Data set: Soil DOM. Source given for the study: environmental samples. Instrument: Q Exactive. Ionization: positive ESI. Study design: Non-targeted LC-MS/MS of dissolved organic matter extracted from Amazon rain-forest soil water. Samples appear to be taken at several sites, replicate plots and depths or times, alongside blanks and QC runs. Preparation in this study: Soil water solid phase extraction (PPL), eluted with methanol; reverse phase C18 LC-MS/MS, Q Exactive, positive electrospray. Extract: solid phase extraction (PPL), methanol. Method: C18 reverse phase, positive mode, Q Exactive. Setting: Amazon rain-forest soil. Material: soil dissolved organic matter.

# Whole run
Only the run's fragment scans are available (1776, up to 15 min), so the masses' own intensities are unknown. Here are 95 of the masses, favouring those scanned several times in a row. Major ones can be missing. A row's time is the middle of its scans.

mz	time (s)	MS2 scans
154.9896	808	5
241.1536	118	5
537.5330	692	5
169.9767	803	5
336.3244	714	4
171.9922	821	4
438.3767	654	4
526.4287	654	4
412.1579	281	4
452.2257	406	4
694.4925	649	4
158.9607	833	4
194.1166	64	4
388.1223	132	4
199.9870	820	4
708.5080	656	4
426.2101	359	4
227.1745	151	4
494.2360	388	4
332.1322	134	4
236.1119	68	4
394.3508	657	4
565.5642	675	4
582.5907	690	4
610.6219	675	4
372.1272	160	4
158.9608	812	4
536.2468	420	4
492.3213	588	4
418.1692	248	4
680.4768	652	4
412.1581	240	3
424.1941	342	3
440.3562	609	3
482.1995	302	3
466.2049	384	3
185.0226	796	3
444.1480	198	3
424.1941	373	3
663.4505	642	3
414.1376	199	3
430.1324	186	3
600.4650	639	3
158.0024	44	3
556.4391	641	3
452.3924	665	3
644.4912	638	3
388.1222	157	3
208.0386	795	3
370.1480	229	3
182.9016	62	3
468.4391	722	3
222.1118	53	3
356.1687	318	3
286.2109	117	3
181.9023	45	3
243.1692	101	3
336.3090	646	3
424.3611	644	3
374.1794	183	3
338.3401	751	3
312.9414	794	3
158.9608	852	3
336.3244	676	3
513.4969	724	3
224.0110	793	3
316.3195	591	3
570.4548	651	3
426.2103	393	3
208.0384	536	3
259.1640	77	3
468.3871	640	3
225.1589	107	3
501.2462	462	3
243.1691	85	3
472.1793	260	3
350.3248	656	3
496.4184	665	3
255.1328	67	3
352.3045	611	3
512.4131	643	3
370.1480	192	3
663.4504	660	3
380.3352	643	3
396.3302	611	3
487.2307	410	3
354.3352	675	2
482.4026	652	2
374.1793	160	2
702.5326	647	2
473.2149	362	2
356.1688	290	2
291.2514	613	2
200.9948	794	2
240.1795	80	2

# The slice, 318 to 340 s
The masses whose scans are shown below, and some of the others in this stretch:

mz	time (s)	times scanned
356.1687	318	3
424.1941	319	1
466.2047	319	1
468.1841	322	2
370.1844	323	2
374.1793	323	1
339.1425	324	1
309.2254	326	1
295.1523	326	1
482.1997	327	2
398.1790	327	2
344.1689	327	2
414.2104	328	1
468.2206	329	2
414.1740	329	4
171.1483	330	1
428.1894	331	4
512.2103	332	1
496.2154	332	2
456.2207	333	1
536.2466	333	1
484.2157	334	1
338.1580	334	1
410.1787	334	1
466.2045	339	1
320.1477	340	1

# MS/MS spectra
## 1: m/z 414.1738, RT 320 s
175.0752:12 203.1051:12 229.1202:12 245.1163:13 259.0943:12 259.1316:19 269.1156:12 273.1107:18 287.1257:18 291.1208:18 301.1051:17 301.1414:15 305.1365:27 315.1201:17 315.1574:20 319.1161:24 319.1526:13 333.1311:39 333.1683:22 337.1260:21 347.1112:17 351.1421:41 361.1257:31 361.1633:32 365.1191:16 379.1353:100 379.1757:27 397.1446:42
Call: C19H28NO9+; most likely C19H24O9 as [M+NH4]+. No structure assigned. Estimated probability 0.97.
Annotated peaks:
- m/z 361.1257 C19H21O7+ (2 H2O + NH3 lost)
- m/z 351.1421 C18H23O7+ (CH5NO2 lost)
- m/z 347.1112 C18H19O7+
- m/z 337.1260 C17H21O7+ (C2H7NO2 lost)
- m/z 333.1311 C18H21O6+
- m/z 319.1526 C18H23O5+ (CH5NO4 lost)
- m/z 319.1161 C17H19O6+
- m/z 315.1201 C18H19O5+
- m/z 305.1365 C17H21O5+ (C2H7NO4 lost)
- m/z 301.1414 C18H21O4+
- m/z 301.1051 C17H17O5+
- m/z 291.1208 C16H19O5+ (C3H9NO4 lost)
- m/z 287.1257 C17H19O4+
- m/z 273.1107 C16H17O4+
- m/z 269.1156 C17H17O3+
- m/z 259.1316 C16H19O3+ (C3H9NO6 lost)
- m/z 245.1163 C15H17O3+ (C4H11NO6 lost)
- m/z 203.1051 C13H15O2+
- m/z 175.0752 C11H11O2+

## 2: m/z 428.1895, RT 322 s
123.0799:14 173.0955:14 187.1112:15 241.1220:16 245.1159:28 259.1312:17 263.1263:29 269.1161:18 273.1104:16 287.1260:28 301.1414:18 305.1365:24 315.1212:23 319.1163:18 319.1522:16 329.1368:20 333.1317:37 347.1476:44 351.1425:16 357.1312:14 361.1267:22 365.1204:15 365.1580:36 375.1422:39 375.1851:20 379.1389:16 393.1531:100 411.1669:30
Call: C20H30NO9+; most likely C20H26O9 as [M+NH4]+. No structure assigned. Estimated probability 0.94.
Annotated peaks:
- m/z 393.1531 C20H25O8+ (H2O + NH3 lost)
- m/z 375.1422 C20H23O7+ (2 H2O + NH3 lost)
- m/z 365.1580 C19H25O7+ (CH5NO2 lost)
- m/z 365.1204 C18H21O8+
- m/z 361.1267 C19H21O7+
- m/z 357.1312 C20H21O6+
- m/z 351.1425 C18H23O7+ (C2H7NO2 lost)
- m/z 347.1476 C19H23O6+
- m/z 333.1317 C18H21O6+
- m/z 329.1368 C19H21O5+
- m/z 319.1522 C18H23O5+ (C2H7NO4 lost)
- m/z 319.1163 C17H19O6+
- m/z 315.1212 C18H19O5+
- m/z 305.1365 C17H21O5+ (C3H9NO4 lost)
- m/z 301.1414 C18H21O4+
- m/z 287.1260 C17H19O4+
- m/z 269.1161 C17H17O3+
- m/z 263.1263 C15H19O4+ (C5H11NO5 lost)
- m/z 259.1312 C16H19O3+ (C4H11NO6 lost)
- m/z 245.1159 C15H17O3+ (C5H13NO6 lost)
- m/z 187.1112 C13H15O+
- m/z 173.0955 C12H13O+
- m/z 123.0799 C8H11O+

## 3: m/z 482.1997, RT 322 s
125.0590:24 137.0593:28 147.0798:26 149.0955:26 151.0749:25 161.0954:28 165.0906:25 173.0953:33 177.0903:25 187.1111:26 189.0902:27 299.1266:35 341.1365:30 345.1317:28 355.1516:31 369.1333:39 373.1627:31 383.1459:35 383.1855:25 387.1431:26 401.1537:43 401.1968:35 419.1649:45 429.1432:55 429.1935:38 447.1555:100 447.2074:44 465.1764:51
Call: C23H32NO10+; most likely C23H28O10 as [M+NH4]+. No structure assigned. Estimated probability 0.83.
Annotated peaks:
- m/z 387.1431 C21H23O7+
- m/z 383.1459 C22H23O6+
- m/z 373.1627 C21H25O6+ (C2H7NO4 lost)
- m/z 369.1333 C21H21O6+
- m/z 355.1516 C21H23O5+
- m/z 345.1317 C19H21O6+ (C4H11NO4 lost)
- m/z 341.1365 C20H21O5+
- m/z 299.1266 C18H19O4+ (C5H13NO6 lost)
- m/z 189.0902 C12H13O2+
- m/z 187.1111 C13H15O+
- m/z 177.0903 C11H13O2+
- m/z 173.0953 C12H13O+
- m/z 165.0906 C10H13O2+
- m/z 161.0954 C11H13O+
- m/z 151.0749 C9H11O2+
- m/z 149.0955 C10H13O+
- m/z 147.0798 C10H11O+
- m/z 137.0593 C8H9O2+
- m/z 125.0590 C7H9O2+

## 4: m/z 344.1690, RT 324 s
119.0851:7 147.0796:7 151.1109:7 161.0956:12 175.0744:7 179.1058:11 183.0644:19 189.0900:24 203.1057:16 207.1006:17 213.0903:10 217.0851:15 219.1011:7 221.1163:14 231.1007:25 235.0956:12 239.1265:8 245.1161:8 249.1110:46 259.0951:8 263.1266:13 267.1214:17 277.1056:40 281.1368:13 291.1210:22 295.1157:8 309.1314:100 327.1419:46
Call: C16H26NO7+; most likely C16H22O7 as [M+NH4]+. No structure assigned. Estimated probability 0.94.
Annotated peaks:
- m/z 327.1419 C16H23O7+ (NH3 lost)
- m/z 309.1314 C16H21O6+ (H2O + NH3 lost)
- m/z 295.1157 C15H19O6+
- m/z 291.1210 C16H19O5+ (2 H2O + NH3 lost)
- m/z 281.1368 C15H21O5+ (CH5NO2 lost)
- m/z 277.1056 C15H17O5+
- m/z 267.1214 C14H19O5+ (C2H7NO2 lost)
- m/z 263.1266 C15H19O4+
- m/z 259.0951 C15H15O4+
- m/z 249.1110 C14H17O4+
- m/z 245.1161 C15H17O3+
- m/z 239.1265 C13H19O4+ (C3H7NO3 lost)
- m/z 235.0956 C13H15O4+
- m/z 231.1007 C14H15O3+
- m/z 221.1163 C13H17O3+ (C3H9NO4 lost)
- m/z 219.1011 C13H15O3+
- m/z 217.0851 C13H13O3+
- m/z 213.0903 C14H13O2+
- m/z 207.1006 C12H15O3+ (C4H11NO4 lost)
- m/z 203.1057 C13H15O2+
- m/z 189.0900 C12H13O2+
- m/z 183.0644 C9H11O4+ (C7H15NO3 lost)
- m/z 179.1058 C11H15O2+ (C5H11NO5 lost)
- m/z 175.0744 C11H11O2+
- m/z 161.0956 C11H13O+ (C5H13NO6 lost)
- m/z 151.1109 C10H15O+ (C6H11NO6 lost)
- m/z 147.0796 C10H11O+ (C6H15NO6 lost)
- m/z 119.0851 C9H11+

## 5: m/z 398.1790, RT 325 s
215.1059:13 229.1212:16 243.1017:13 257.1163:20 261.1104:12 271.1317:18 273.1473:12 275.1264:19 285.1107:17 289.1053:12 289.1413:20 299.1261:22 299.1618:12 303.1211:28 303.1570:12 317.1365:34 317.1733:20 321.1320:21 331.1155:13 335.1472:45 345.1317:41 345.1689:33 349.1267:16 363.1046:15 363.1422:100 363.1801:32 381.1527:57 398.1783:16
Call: C19H28NO8+; most likely C19H24O8 as [M+NH4]+. No structure assigned. Estimated probability 0.95.
Annotated peaks:
- m/z 398.1783 C19H28NO8+ (precursor)
- m/z 381.1527 C19H25O8+ (NH3 lost)
- m/z 363.1422 C19H23O7+ (H2O + NH3 lost)
- m/z 349.1267 C18H21O7+
- m/z 345.1317 C19H21O6+ (2 H2O + NH3 lost)
- m/z 335.1472 C18H23O6+ (CH5NO2 lost)
- m/z 331.1155 C18H19O6+
- m/z 321.1320 C17H21O6+ (C2H7NO2 lost)
- m/z 317.1365 C18H21O5+
- m/z 303.1570 C18H23O4+ (CH5NO4 lost)
- m/z 303.1211 C17H19O5+
- m/z 299.1261 C18H19O4+
- m/z 289.1413 C17H21O4+ (C2H7NO4 lost)
- m/z 289.1053 C16H17O5+
- m/z 285.1107 C17H17O4+
- m/z 275.1264 C16H19O4+ (C3H9NO4 lost)
- m/z 273.1473 C17H21O3+ (C2H7NO5 lost)
- m/z 271.1317 C17H19O3+
- m/z 261.1104 C15H17O4+ (C4H11NO4 lost)
- m/z 257.1163 C16H17O3+
- m/z 229.1212 C15H17O2+ (C4H11NO6 lost)
- m/z 215.1059 C14H15O2+ (C5H13NO6 lost)

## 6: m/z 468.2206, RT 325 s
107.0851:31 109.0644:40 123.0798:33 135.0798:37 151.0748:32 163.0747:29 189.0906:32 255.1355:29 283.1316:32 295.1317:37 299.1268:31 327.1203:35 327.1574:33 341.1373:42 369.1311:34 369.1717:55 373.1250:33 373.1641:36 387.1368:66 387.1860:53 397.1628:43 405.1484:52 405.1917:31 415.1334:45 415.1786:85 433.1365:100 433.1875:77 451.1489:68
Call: The ion is C23H34NO9+.

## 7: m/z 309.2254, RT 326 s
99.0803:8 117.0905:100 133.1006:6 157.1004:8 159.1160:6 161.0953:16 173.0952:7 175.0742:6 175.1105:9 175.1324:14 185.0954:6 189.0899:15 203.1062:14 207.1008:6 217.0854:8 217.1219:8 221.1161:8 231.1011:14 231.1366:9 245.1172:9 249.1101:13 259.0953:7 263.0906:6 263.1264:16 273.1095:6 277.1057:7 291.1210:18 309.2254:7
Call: C15H33O6+; most likely C15H32O6 as [M+H]+. No structure assigned. Estimated probability 0.96.
Annotated peaks:
- m/z 309.2254 C15H33O6+ (precursor)
- m/z 175.1324 C9H19O3+ (C6H14O3 lost)
- m/z 161.0953 C11H13O+
- m/z 159.1160 C12H15+
- m/z 157.1004 C12H13+
- m/z 133.1006 C10H13+
- m/z 117.0905 C6H13O2+ (C9H20O4 lost)
- m/z 99.0803 C6H11O+

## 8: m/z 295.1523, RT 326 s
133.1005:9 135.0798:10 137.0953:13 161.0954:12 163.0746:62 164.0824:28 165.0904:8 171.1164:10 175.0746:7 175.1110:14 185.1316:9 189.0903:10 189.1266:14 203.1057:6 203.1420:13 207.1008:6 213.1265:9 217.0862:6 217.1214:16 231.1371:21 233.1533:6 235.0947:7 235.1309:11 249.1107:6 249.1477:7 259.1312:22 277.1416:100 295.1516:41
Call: C16H23O5+; most likely C16H22O5 as [M+H]+. No structure assigned. Estimated probability 0.83.
Annotated peaks:
- m/z 295.1516 C16H23O5+ (precursor)
- m/z 277.1416 C16H21O4+ (H2O lost)
- m/z 259.1312 C16H19O3+ (2 H2O lost)
- m/z 249.1477 C15H21O3+ (CH2O2 lost)
- m/z 249.1107 C14H17O4+ (C2H6O lost)
- m/z 235.1309 C14H19O3+ (C2H4O2 lost)
- m/z 235.0947 C13H15O4+ (C3H8O lost)
- m/z 233.1533 C15H21O2+ (CH2O3 lost)
- m/z 231.1371 C15H19O2+ (CH2O2 + H2O lost)
- m/z 217.1214 C14H17O2+ (C2H6O3 lost)
- m/z 213.1265 C15H17O+
- m/z 207.1008 C12H15O3+ (C4H8O2 lost)
- m/z 203.1420 C14H19O+ (C2H4O4 lost)
- m/z 203.1057 C13H15O2+ (C3H8O3 lost)
- m/z 189.1266 C13H17O+ (C3H6O4 lost)
- m/z 189.0903 C12H13O2+ (C4H10O3 lost)
- m/z 185.1316 C14H17+ (C2H6O5 lost)
- m/z 175.1110 C12H15O+ (C4H8O4 lost)
- m/z 175.0746 C11H11O2+ (C5H12O3 lost)
- m/z 171.1164 C13H15+ (C3H8O5 lost)
- m/z 165.0904 C10H13O2+ (C6H10O3 lost)
- m/z 164.0824 C10H12O2+•
- m/z 163.0746 C10H11O2+ (C6H12O3 lost)
- m/z 161.0954 C11H13O+ (C5H10O4 lost)
- m/z 137.0953 C9H13O+ (C7H10O4 lost)
- m/z 135.0798 C9H11O+ (C7H12O4 lost)
- m/z 133.1005 C10H13+ (C6H10O5 lost)

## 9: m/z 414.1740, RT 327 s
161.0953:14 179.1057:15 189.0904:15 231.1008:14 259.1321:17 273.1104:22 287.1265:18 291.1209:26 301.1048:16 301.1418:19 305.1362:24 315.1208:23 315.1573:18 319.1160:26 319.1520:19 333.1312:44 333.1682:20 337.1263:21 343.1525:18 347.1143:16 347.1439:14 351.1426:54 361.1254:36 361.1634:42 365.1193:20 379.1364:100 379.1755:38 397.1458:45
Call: C19H28NO9+; most likely C19H24O9 as [M+NH4]+. No structure assigned. Estimated probability 0.96.
Annotated peaks:
- m/z 379.1364 C19H23O8+ (H2O + NH3 lost)
- m/z 361.1254 C19H21O7+ (2 H2O + NH3 lost)
- m/z 351.1426 C18H23O7+ (CH5NO2 lost)
- m/z 337.1263 C17H21O7+ (C2H7NO2 lost)
- m/z 333.1312 C18H21O6+
- m/z 319.1520 C18H23O5+ (CH5NO4 lost)
- m/z 319.1160 C17H19O6+
- m/z 315.1208 C18H19O5+
- m/z 305.1362 C17H21O5+ (C2H7NO4 lost)
- m/z 301.1418 C18H21O4+
- m/z 301.1048 C17H17O5+
- m/z 291.1209 C16H19O5+ (C3H9NO4 lost)
- m/z 287.1265 C17H19O4+
- m/z 273.1104 C16H17O4+
- m/z 259.1321 C16H19O3+ (C3H9NO6 lost)
- m/z 231.1008 C14H15O3+ (C5H13NO6 lost)
- m/z 189.0904 C12H13O2+
- m/z 179.1057 C11H15O2+
- m/z 161.0953 C11H13O+

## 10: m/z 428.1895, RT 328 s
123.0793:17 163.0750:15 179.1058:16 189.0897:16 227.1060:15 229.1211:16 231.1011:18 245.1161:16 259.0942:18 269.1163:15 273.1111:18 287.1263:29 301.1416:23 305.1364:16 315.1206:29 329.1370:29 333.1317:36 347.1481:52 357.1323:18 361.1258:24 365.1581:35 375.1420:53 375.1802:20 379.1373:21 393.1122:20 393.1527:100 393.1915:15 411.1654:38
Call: C20H30NO9+; most likely C20H26O9 as [M+NH4]+. No structure assigned. Estimated probability 0.94.
Annotated peaks:
- m/z 393.1527 C20H25O8+ (H2O + NH3 lost)
- m/z 379.1373 C19H23O8+
- m/z 375.1420 C20H23O7+ (2 H2O + NH3 lost)
- m/z 365.1581 C19H25O7+ (CH5NO2 lost)
- m/z 361.1258 C19H21O7+
- m/z 357.1323 C20H21O6+
- m/z 347.1481 C19H23O6+
- m/z 333.1317 C18H21O6+
- m/z 329.1370 C19H21O5+
- m/z 315.1206 C18H19O5+
- m/z 305.1364 C17H21O5+ (C3H9NO4 lost)
- m/z 301.1416 C18H21O4+
- m/z 287.1263 C17H19O4+
- m/z 269.1163 C17H17O3+
- m/z 245.1161 C15H17O3+ (C5H13NO6 lost)
- m/z 231.1011 C14H15O3+ (C6H15NO6 lost)
- m/z 229.1211 C15H17O2+ (C5H13NO7 lost)
- m/z 227.1060 C15H15O2+
- m/z 189.0897 C12H13O2+
- m/z 179.1058 C11H15O2+
- m/z 163.0750 C10H11O2+
- m/z 123.0793 C8H11O+

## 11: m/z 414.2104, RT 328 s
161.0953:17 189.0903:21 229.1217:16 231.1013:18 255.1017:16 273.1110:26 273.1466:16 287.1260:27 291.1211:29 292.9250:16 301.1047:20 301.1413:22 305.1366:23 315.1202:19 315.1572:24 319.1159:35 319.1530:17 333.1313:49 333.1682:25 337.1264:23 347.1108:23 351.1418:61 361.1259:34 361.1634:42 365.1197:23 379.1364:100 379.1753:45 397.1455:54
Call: C20H32NO8+; most likely C20H28O8 as [M+NH4]+. No structure assigned. Estimated probability 0.95.
Annotated peaks:
- m/z 361.1634 C20H25O6+ (2 H2O + NH3 lost)
- m/z 351.1418 C18H23O7+
- m/z 337.1264 C17H21O7+
- m/z 333.1682 C19H25O5+
- m/z 333.1313 C18H21O6+
- m/z 319.1530 C18H23O5+
- m/z 319.1159 C17H19O6+
- m/z 315.1572 C19H23O4+
- m/z 315.1202 C18H19O5+
- m/z 305.1366 C17H21O5+
- m/z 301.1413 C18H21O4+
- m/z 301.1047 C17H17O5+
- m/z 287.1260 C17H19O4+
- m/z 273.1466 C17H21O3+
- m/z 189.0903 C12H13O2+
- m/z 161.0953 C11H13O+

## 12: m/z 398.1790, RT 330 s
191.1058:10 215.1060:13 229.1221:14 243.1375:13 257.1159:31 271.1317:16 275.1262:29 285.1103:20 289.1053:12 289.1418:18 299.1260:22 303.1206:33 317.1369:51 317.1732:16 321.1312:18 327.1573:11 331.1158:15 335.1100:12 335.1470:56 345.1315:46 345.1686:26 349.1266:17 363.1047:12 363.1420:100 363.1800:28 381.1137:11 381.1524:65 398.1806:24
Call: C19H28NO8+; most likely C19H24O8 as [M+NH4]+. No structure assigned. Estimated probability 0.97.
Annotated peaks:
- m/z 398.1806 C19H28NO8+ (precursor)
- m/z 381.1524 C19H25O8+ (NH3 lost)
- m/z 363.1420 C19H23O7+ (H2O + NH3 lost)
- m/z 349.1266 C18H21O7+
- m/z 345.1315 C19H21O6+ (2 H2O + NH3 lost)
- m/z 335.1470 C18H23O6+ (CH5NO2 lost)
- m/z 335.1100 C17H19O7+
- m/z 331.1158 C18H19O6+
- m/z 321.1312 C17H21O6+ (C2H7NO2 lost)
- m/z 317.1369 C18H21O5+
- m/z 303.1206 C17H19O5+
- m/z 299.1260 C18H19O4+
- m/z 289.1418 C17H21O4+ (C2H7NO4 lost)
- m/z 289.1053 C16H17O5+
- m/z 285.1103 C17H17O4+
- m/z 275.1262 C16H19O4+ (C3H9NO4 lost)
- m/z 271.1317 C17H19O3+
- m/z 257.1159 C16H17O3+
- m/z 243.1375 C16H19O2+ (C3H9NO6 lost)
- m/z 229.1221 C15H17O2+ (C4H11NO6 lost)
- m/z 215.1060 C14H15O2+ (C5H13NO6 lost)
- m/z 191.1058 C12H15O2+

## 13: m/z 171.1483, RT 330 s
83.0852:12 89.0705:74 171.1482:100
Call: C9H19N2O+; most likely C9H18N2O as [M+H]+. No structure assigned. Estimated probability 0.93.
Chance of each structure for C9H18N2O [M+H]+:
- 8% 2-amino-N-cyclohexylpropanamide, CC(N)C(=O)NC1CCCCC1
- 4% 2-(methylamino)-N-(1-methylcyclopentyl)acetamide, CNCC(=O)NC1(C)CCCC1
- 4% 1-Cyclohexyl-3-ethylurea, CCNC(=O)NC1CCCCC1
- 84% other
Annotated peaks:
- m/z 171.1482 C9H19N2O+ (precursor)
- m/z 89.0705 C3H9N2O+ (C6H10 lost)
- m/z 83.0852 C6H11+ (C3H8N2O lost)

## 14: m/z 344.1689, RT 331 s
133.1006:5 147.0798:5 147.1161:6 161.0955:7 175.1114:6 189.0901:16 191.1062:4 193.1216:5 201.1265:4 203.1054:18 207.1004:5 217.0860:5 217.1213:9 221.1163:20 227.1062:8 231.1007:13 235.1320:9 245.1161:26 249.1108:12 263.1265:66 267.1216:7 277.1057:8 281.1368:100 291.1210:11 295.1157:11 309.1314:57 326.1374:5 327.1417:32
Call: C16H26NO7+; most likely C16H22O7 as [M+NH4]+. No structure assigned. Estimated probability 0.97.
Annotated peaks:
- m/z 327.1417 C16H23O7+ (NH3 lost)
- m/z 309.1314 C16H21O6+ (H2O + NH3 lost)
- m/z 295.1157 C15H19O6+
- m/z 291.1210 C16H19O5+ (2 H2O + NH3 lost)
- m/z 281.1368 C15H21O5+ (CH5NO2 lost)
- m/z 277.1057 C15H17O5+
- m/z 267.1216 C14H19O5+ (C2H7NO2 lost)
- m/z 263.1265 C15H19O4+
- m/z 249.1108 C14H17O4+
- m/z 245.1161 C15H17O3+
- m/z 235.1320 C14H19O3+ (C2H7NO4 lost)
- m/z 231.1007 C14H15O3+
- m/z 227.1062 C15H15O2+
- m/z 221.1163 C13H17O3+ (C3H9NO4 lost)
- m/z 217.1213 C14H17O2+
- m/z 217.0860 C13H13O3+
- m/z 207.1004 C12H15O3+ (C4H11NO4 lost)
- m/z 203.1054 C13H15O2+
- m/z 201.1265 C14H17O+
- m/z 193.1216 C12H17O2+ (C4H9NO5 lost)
- m/z 191.1062 C12H15O2+ (C4H11NO5 lost)
- m/z 189.0901 C12H13O2+
- m/z 175.1114 C12H15O+ (C4H11NO6 lost)
- m/z 161.0955 C11H13O+ (C5H13NO6 lost)
- m/z 147.1161 C11H15+ (C5H11NO7 lost)
- m/z 147.0798 C10H11O+ (C6H15NO6 lost)
- m/z 133.1006 C10H13+

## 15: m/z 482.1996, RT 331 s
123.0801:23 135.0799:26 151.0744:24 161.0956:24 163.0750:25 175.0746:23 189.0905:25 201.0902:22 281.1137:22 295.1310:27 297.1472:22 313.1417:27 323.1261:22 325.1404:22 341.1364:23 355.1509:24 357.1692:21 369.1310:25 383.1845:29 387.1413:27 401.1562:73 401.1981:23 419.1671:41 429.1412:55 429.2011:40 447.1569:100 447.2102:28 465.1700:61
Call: C23H32NO10+; most likely C23H28O10 as [M+NH4]+. No structure assigned. Estimated probability 0.86.
Annotated peaks:
- m/z 419.1671 C22H27O8+ (CH5NO2 lost)
- m/z 401.1562 C22H25O7+
- m/z 387.1413 C21H23O7+
- m/z 369.1310 C21H21O6+
- m/z 357.1692 C21H25O5+ (C2H7NO5 lost)
- m/z 341.1364 C20H21O5+
- m/z 323.1261 C20H19O4+
- m/z 313.1417 C19H21O4+ (C4H11NO6 lost)
- m/z 297.1472 C19H21O3+ (C4H11NO7 lost)
- m/z 201.0902 C13H13O2+
- m/z 189.0905 C12H13O2+
- m/z 175.0746 C11H11O2+
- m/z 163.0750 C10H11O2+
- m/z 161.0956 C11H13O+
- m/z 151.0744 C9H11O2+
- m/z 135.0799 C9H11O+
- m/z 123.0801 C8H11O+

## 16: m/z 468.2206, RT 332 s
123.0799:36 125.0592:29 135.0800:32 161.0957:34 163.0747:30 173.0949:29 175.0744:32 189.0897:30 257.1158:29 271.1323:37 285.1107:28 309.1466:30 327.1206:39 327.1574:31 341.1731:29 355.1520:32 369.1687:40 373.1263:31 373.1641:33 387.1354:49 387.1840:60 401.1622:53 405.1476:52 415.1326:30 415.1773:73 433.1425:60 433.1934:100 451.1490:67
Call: C23H34NO9+; most likely C23H30O9 as [M+NH4]+. No structure assigned. Estimated probability 0.89.
Annotated peaks:
- m/z 373.1641 C21H25O6+
- m/z 373.1263 C20H21O7+
- m/z 369.1687 C22H25O5+
- m/z 355.1520 C21H23O5+
- m/z 341.1731 C21H25O4+
- m/z 327.1574 C20H23O4+
- m/z 309.1466 C20H21O3+
- m/z 271.1323 C17H19O3+ (C6H15NO6 lost)
- m/z 257.1158 C16H17O3+
- m/z 189.0897 C12H13O2+
- m/z 175.0744 C11H11O2+
- m/z 173.0949 C12H13O+
- m/z 163.0747 C10H11O2+
- m/z 161.0957 C11H13O+
- m/z 135.0800 C9H11O+
- m/z 125.0592 C7H9O2+
- m/z 123.0799 C8H11O+

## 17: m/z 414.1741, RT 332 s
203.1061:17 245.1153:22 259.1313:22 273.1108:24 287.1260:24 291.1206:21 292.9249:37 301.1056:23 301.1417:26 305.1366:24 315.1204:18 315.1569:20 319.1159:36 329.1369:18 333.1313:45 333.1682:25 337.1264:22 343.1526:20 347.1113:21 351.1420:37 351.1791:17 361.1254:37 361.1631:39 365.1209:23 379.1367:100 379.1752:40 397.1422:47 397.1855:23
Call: C19H28NO9+; most likely C19H24O9 as [M+NH4]+. No structure assigned. Estimated probability 0.95.
Annotated peaks:
- m/z 379.1367 C19H23O8+ (H2O + NH3 lost)
- m/z 365.1209 C18H21O8+
- m/z 361.1254 C19H21O7+ (2 H2O + NH3 lost)
- m/z 351.1420 C18H23O7+ (CH5NO2 lost)
- m/z 347.1113 C18H19O7+
- m/z 337.1264 C17H21O7+ (C2H7NO2 lost)
- m/z 333.1313 C18H21O6+
- m/z 319.1159 C17H19O6+
- m/z 315.1204 C18H19O5+
- m/z 305.1366 C17H21O5+ (C2H7NO4 lost)
- m/z 301.1417 C18H21O4+
- m/z 301.1056 C17H17O5+
- m/z 291.1206 C16H19O5+ (C3H9NO4 lost)
- m/z 287.1260 C17H19O4+
- m/z 273.1108 C16H17O4+
- m/z 259.1313 C16H19O3+ (C3H9NO6 lost)
- m/z 245.1153 C15H17O3+ (C4H11NO6 lost)
- m/z 203.1061 C13H15O2+

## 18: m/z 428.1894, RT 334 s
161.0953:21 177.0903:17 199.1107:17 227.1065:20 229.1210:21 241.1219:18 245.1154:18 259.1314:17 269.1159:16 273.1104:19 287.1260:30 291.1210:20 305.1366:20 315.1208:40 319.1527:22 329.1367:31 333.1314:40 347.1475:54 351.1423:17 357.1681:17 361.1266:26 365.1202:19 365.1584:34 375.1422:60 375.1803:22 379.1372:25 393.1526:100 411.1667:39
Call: C20H30NO9+; most likely C20H26O9 as [M+NH4]+. No structure assigned. Estimated probability 0.93.
Annotated peaks:
- m/z 393.1526 C20H25O8+ (H2O + NH3 lost)
- m/z 379.1372 C19H23O8+
- m/z 375.1422 C20H23O7+ (2 H2O + NH3 lost)
- m/z 365.1584 C19H25O7+ (CH5NO2 lost)
- m/z 365.1202 C18H21O8+
- m/z 361.1266 C19H21O7+
- m/z 351.1423 C18H23O7+ (C2H7NO2 lost)
- m/z 347.1475 C19H23O6+
- m/z 333.1314 C18H21O6+
- m/z 329.1367 C19H21O5+
- m/z 319.1527 C18H23O5+ (C2H7NO4 lost)
- m/z 315.1208 C18H19O5+
- m/z 305.1366 C17H21O5+ (C3H9NO4 lost)
- m/z 291.1210 C16H19O5+ (C4H11NO4 lost)
- m/z 287.1260 C17H19O4+
- m/z 269.1159 C17H17O3+
- m/z 259.1314 C16H19O3+ (C4H11NO6 lost)
- m/z 245.1154 C15H17O3+ (C5H13NO6 lost)
- m/z 229.1210 C15H17O2+ (C5H13NO7 lost)
- m/z 227.1065 C15H15O2+
- m/z 199.1107 C14H15O+
- m/z 177.0903 C11H13O2+
- m/z 161.0953 C11H13O+

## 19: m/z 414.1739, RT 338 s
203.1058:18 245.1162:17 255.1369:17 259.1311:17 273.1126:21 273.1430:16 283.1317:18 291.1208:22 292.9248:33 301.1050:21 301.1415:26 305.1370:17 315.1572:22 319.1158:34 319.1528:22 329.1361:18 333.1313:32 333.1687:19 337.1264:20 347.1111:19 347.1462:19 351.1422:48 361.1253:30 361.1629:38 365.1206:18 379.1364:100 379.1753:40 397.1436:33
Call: C19H28NO9+; most likely C19H24O9 as [M+NH4]+. No structure assigned. Estimated probability 0.97.
Annotated peaks:
- m/z 379.1364 C19H23O8+ (H2O + NH3 lost)
- m/z 365.1206 C18H21O8+
- m/z 361.1253 C19H21O7+ (2 H2O + NH3 lost)
- m/z 351.1422 C18H23O7+ (CH5NO2 lost)
- m/z 347.1111 C18H19O7+
- m/z 337.1264 C17H21O7+ (C2H7NO2 lost)
- m/z 333.1313 C18H21O6+
- m/z 319.1528 C18H23O5+ (CH5NO4 lost)
- m/z 319.1158 C17H19O6+
- m/z 305.1370 C17H21O5+ (C2H7NO4 lost)
- m/z 301.1415 C18H21O4+
- m/z 301.1050 C17H17O5+
- m/z 291.1208 C16H19O5+ (C3H9NO4 lost)
- m/z 283.1317 C18H19O3+
- m/z 259.1311 C16H19O3+ (C3H9NO6 lost)
- m/z 255.1369 C17H19O2+
- m/z 245.1162 C15H17O3+ (C4H11NO6 lost)
- m/z 203.1058 C13H15O2+

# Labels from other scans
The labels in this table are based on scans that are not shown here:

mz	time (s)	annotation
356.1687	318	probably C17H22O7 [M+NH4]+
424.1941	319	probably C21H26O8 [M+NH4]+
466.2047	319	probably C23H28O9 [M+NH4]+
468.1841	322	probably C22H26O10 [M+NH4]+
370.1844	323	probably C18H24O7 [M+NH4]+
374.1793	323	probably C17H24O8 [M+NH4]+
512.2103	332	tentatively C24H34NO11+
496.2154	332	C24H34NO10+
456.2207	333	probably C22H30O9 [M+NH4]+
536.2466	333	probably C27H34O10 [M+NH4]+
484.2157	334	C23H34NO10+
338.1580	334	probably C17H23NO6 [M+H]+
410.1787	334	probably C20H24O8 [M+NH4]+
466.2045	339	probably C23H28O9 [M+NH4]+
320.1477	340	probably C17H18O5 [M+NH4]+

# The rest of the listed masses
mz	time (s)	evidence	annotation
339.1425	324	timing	probably [M+H-H2O]+ of the molecule that gives 374.1793 (C17H24O8)
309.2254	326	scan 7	probably C15H32O6 [M+H]+
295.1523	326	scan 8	probably C16H22O5 [M+H]+
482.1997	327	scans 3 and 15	probably C23H28O10 [M+NH4]+
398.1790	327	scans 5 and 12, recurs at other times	probably C19H24O8 [M+NH4]+ (perhaps background, or a peak's tail)
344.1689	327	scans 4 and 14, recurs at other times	probably C16H22O7 [M+NH4]+ (perhaps background, or a peak's tail)
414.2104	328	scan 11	probably C20H28O8 [M+NH4]+
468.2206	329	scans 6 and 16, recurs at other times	probably C23H30O9 [M+NH4]+ (perhaps background, or a peak's tail)
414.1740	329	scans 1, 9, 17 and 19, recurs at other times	probably C19H24O9 [M+NH4]+ (perhaps background, or a peak's tail)
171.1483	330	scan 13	probably C9H18N2O [M+H]+
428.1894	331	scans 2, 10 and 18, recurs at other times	probably C20H26O9 [M+NH4]+ (perhaps background, or a peak's tail)

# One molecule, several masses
- At 323 s, 2 masses probably come from one molecule, C17H24O8: 374.1793 [M+NH4]+ and 339.1425 [M+H-H2O]+.